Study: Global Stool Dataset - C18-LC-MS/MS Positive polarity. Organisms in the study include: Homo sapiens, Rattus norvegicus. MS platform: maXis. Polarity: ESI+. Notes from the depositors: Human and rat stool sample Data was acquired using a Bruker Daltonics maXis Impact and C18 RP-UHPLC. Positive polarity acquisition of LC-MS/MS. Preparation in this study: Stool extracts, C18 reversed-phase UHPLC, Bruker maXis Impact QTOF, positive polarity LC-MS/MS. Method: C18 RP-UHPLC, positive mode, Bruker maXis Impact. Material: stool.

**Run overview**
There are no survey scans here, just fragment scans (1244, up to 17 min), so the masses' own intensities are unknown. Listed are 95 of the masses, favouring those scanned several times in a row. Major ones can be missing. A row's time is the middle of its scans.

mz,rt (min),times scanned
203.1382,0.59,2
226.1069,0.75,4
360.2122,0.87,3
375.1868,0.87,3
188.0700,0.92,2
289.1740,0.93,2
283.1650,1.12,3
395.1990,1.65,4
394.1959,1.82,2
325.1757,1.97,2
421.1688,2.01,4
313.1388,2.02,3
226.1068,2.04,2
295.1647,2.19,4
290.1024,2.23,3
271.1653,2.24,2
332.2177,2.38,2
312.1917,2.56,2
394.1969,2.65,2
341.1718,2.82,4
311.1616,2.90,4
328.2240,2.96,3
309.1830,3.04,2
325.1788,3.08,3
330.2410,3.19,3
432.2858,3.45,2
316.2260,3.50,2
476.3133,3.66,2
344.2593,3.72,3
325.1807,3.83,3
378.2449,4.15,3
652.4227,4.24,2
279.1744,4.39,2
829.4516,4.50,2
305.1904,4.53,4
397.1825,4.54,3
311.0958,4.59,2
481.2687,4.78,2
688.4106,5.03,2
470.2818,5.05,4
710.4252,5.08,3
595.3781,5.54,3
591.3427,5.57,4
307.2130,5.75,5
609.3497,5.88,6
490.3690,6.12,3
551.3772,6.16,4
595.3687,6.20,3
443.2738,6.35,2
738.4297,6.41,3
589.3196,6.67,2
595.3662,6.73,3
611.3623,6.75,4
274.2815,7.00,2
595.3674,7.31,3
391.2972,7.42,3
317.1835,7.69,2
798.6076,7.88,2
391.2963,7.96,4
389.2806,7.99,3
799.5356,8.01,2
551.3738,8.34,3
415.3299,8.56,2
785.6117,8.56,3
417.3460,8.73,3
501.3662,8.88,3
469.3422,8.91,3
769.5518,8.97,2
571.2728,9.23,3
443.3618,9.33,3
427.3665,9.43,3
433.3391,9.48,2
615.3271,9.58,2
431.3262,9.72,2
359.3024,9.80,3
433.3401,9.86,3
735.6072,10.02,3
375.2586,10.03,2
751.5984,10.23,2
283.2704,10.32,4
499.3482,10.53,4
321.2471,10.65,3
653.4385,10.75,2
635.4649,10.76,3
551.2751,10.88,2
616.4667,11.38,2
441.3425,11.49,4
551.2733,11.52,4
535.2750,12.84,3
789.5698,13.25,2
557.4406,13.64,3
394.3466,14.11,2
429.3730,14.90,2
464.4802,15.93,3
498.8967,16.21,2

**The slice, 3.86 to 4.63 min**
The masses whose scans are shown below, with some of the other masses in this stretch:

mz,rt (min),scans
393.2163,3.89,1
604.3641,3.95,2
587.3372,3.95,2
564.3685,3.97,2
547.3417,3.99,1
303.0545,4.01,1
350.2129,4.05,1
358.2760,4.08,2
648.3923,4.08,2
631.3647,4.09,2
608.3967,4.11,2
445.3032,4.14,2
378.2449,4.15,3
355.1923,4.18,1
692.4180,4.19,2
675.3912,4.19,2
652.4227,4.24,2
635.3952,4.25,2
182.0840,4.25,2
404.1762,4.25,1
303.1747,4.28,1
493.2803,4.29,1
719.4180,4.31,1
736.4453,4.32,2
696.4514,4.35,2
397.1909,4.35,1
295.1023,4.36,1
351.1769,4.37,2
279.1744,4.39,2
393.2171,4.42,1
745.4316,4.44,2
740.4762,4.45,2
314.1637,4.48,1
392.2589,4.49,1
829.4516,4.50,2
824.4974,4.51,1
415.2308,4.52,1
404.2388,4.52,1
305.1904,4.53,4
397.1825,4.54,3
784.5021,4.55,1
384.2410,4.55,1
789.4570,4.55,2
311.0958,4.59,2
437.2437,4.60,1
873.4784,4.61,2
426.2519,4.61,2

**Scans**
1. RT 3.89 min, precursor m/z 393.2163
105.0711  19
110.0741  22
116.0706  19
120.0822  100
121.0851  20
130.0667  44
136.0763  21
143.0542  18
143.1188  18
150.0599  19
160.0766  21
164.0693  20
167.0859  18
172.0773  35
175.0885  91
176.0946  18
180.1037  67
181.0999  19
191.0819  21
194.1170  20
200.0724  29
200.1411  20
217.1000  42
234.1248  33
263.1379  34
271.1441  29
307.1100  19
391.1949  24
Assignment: Best ion formula, uncertain: C19H29N4O5+. This scan alone may not settle the call.

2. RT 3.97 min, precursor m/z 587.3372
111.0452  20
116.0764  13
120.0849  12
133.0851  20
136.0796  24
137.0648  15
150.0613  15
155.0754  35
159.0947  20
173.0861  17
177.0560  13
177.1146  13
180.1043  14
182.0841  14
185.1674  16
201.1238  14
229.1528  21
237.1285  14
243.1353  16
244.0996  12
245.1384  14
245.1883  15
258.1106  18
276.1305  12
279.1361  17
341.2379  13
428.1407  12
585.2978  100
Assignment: Best ion formula, uncertain: C26H47N6O9+. This scan alone may not settle the call. (p = 0.75).
Peaks:
- 341.2379: C13H33N4O6+
- 276.1305: C9H18N5O5+
- 258.1106: C15H16NO3+
- 245.1883: C17H25O+
- 201.1238: C9H17N2O3+
- 133.0851: C6H13O3+

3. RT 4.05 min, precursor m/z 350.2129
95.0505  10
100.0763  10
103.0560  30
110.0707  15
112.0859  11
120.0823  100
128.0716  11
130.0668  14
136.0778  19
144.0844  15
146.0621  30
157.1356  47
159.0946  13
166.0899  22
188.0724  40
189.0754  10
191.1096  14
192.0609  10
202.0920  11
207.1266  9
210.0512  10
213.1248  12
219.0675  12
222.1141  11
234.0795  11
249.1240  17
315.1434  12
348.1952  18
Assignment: Small ions: 128.0716 C6H10NO2+, 100.0763 C5H10NO+.

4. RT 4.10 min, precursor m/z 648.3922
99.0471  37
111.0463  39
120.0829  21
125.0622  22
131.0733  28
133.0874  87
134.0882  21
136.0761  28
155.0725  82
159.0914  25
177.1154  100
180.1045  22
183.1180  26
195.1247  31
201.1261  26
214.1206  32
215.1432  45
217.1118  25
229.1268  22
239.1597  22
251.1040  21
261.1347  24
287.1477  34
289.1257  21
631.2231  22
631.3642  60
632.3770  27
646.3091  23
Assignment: Precursor loses NH3 to 631.3642. Small ions: 136.0761 C8H10NO+. Commonly read as 136.0761 (tyrosine immonium), though other structures fit.

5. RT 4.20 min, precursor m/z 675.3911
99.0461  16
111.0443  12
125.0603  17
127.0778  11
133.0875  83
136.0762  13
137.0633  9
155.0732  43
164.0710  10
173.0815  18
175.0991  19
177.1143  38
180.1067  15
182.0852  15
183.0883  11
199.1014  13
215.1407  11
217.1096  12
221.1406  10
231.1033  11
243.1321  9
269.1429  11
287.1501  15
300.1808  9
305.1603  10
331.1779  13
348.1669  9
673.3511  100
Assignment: Small ions: 136.0762 C8H10NO+, 125.0603 C7H9O2+.

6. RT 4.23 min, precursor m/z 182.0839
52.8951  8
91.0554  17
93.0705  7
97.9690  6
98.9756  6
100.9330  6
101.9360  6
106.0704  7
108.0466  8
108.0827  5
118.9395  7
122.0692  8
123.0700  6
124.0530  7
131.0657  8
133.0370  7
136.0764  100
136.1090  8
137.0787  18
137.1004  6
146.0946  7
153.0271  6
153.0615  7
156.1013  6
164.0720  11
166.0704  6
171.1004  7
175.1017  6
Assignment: Best ion formula, uncertain: C6H16NO3S+. Possibly formed in the source.

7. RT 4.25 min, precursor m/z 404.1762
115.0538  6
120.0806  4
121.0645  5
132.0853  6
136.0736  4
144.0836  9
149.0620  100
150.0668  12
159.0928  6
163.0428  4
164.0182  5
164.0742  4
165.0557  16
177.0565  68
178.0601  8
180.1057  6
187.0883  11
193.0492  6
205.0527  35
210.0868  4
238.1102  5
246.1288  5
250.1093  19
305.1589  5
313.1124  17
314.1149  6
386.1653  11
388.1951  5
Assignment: Precursor loses H2O to 386.1653, C3H9NO2 to 313.1124. Small ions: 115.0538 C9H7+.

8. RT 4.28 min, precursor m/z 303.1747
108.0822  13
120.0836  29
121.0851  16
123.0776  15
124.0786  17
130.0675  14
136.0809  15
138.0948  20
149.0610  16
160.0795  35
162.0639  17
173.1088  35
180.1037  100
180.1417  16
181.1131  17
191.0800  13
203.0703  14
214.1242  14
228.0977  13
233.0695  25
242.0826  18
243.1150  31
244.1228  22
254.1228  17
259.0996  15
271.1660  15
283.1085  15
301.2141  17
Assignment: Small ions: 121.0851 C5H13O3+.

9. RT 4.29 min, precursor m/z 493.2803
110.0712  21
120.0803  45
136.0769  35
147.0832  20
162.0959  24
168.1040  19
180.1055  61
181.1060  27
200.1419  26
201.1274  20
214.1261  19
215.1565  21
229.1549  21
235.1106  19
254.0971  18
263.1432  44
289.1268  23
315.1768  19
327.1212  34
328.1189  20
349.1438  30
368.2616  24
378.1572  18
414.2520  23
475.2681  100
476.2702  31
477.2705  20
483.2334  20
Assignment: Precursor loses H2O to 475.2681. Small ions: 120.0803 C8H10N+. Commonly read as 120.0803 (phenylalanine immonium), though other structures fit.

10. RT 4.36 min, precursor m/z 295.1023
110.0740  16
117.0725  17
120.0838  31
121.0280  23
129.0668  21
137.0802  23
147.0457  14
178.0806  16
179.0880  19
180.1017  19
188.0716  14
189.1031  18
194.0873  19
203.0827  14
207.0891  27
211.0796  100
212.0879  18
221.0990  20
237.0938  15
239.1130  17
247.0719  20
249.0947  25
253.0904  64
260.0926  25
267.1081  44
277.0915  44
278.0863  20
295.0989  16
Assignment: Precursor loses H2O to 277.0915, CO to 267.1081, C2H2O to 253.0904.

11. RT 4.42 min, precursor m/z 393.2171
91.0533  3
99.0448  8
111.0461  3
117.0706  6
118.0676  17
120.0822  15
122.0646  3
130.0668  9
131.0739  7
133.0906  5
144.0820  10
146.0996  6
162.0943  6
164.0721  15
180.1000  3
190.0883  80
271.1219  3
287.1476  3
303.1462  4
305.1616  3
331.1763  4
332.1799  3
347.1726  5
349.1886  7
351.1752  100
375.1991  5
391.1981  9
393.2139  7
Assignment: Small ions: 117.0706 C9H9+, 99.0448 C5H7O2+.

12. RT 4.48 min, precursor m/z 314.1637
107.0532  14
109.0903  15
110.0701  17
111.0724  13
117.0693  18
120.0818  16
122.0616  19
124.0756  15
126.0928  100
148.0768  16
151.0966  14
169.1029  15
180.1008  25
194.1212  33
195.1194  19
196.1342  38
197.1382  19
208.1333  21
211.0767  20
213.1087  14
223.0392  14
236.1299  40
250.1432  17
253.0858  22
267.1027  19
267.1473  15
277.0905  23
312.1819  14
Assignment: Small ions: 120.0818 C8H10N+, 117.0693 C9H9+. Commonly read as 120.0818 (phenylalanine immonium), though other structures fit.

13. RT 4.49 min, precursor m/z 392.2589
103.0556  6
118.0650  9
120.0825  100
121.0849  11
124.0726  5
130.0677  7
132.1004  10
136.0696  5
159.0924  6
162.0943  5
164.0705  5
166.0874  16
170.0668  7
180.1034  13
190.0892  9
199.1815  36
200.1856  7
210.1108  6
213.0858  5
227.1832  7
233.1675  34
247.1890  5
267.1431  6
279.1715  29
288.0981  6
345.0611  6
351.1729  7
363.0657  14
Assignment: Small ions: 118.0650 C8H8N+.

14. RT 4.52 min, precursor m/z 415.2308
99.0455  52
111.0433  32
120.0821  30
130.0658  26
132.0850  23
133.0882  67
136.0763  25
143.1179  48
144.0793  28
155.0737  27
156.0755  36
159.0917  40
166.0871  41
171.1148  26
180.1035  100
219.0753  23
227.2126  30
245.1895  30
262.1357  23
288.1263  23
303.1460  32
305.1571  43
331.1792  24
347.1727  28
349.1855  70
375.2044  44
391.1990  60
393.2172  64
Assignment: Small ions: 136.0763 C8H10NO+, 130.0658 C9H8N+. Commonly read as 136.0763 (tyrosine immonium), 130.0658 (indole methylene), though other structures fit.

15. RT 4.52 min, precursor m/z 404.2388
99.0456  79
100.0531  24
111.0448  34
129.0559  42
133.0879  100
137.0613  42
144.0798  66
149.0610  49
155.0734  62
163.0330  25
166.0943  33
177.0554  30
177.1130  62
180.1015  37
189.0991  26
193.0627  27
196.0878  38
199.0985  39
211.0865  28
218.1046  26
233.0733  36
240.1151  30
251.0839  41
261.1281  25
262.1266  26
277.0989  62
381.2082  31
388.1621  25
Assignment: Small ions: 111.0448 C6H7O2+.

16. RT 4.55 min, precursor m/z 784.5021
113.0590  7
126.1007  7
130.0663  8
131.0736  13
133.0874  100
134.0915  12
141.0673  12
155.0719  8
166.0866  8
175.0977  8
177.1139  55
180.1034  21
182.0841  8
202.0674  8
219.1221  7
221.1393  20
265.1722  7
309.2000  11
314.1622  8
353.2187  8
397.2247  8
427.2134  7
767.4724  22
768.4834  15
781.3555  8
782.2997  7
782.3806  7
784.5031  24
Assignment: Precursor loses NH3 to 767.4724.

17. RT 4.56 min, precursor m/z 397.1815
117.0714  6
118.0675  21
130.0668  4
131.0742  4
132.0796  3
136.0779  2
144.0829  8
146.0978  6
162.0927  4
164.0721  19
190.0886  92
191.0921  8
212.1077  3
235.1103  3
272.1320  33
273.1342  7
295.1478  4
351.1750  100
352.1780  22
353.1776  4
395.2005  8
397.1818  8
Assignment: Best ion formula, uncertain: C20H29O8+. The call may need more than this one scan. Much of the strong signal is not assigned to this ion.

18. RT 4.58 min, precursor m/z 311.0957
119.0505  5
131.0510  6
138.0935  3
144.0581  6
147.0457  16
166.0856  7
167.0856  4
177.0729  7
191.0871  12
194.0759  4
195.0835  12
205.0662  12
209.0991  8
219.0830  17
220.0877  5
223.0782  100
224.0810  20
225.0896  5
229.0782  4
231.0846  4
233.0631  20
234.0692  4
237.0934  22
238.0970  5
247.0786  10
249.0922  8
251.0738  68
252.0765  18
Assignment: Precursor loses C2H4O2 to 251.0738, C2H2O3 to 237.0934. Formula candidates: C16H15N4OS+ 0.26.

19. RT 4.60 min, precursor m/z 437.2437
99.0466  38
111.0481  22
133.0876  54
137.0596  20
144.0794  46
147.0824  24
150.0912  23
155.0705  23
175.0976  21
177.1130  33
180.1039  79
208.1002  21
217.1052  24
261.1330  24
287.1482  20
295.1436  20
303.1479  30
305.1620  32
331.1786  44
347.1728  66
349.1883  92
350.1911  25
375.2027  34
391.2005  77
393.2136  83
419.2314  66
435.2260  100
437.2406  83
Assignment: Precursor loses H2O to 419.2314, C2H6O to 391.2005.

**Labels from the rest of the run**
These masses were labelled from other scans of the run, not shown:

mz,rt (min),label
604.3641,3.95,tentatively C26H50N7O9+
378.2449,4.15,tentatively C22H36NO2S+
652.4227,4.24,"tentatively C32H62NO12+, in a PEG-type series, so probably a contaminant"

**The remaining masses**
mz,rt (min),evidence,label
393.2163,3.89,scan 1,tentatively C19H29N4O5+
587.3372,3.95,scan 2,tentatively C26H47N6O9+
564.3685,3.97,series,"likely a PEG-type polymer or detergent, in a series 44.026 Da apart in neutral mass"
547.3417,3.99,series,"likely a PEG-type polymer or detergent, in a series 44.026 Da apart in neutral mass"
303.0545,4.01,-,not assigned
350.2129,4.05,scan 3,not assigned
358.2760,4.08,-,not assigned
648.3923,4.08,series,"likely a PEG-type polymer or detergent, in a series 44.026 Da apart in neutral mass"
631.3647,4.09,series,"likely a PEG-type polymer or detergent, in a series 44.026 Da apart in neutral mass"
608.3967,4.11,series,"likely a PEG-type polymer or detergent, in a series 44.026 Da apart in neutral mass"
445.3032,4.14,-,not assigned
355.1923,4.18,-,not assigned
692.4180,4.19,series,"likely a PEG-type polymer or detergent, in a series 44.026 Da apart in neutral mass"
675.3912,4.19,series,"likely a PEG-type polymer or detergent, in a series 44.026 Da apart in neutral mass"
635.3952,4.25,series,"likely a PEG-type polymer or detergent, in a series 44.026 Da apart in neutral mass"
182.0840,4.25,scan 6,tentatively C6H16NO3S+
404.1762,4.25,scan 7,not assigned
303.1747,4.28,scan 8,not assigned
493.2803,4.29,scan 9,not assigned
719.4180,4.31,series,"likely a PEG-type polymer or detergent, in a series 44.026 Da apart in neutral mass"
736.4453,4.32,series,"likely a PEG-type polymer or detergent, in a series 44.026 Da apart in neutral mass"
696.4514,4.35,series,"likely a PEG-type polymer or detergent, in a series 44.026 Da apart in neutral mass"
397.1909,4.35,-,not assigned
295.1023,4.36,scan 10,not assigned
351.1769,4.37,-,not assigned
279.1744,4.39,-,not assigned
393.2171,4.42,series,"likely a PEG-type polymer or detergent, in a series 44.026 Da apart in neutral mass"
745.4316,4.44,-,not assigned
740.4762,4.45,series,"likely a PEG-type polymer or detergent, in a series 44.026 Da apart in neutral mass"
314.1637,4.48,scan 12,not assigned
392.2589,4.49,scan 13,not assigned
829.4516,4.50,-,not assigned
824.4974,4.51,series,"likely a PEG-type polymer or detergent, in a series 44.026 Da apart in neutral mass"
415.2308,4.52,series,"likely a PEG-type polymer or detergent, in a series 44.026 Da apart in neutral mass"
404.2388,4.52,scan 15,not assigned
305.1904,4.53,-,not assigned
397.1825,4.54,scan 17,tentatively C20H29O8+ (the spectrum may be mixed)
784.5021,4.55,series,"likely a PEG-type polymer or detergent, in a series 44.026 Da apart in neutral mass"
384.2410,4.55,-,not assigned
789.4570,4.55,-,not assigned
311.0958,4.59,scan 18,not assigned
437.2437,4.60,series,"likely a PEG-type polymer or detergent, in a series 44.026 Da apart in neutral mass"
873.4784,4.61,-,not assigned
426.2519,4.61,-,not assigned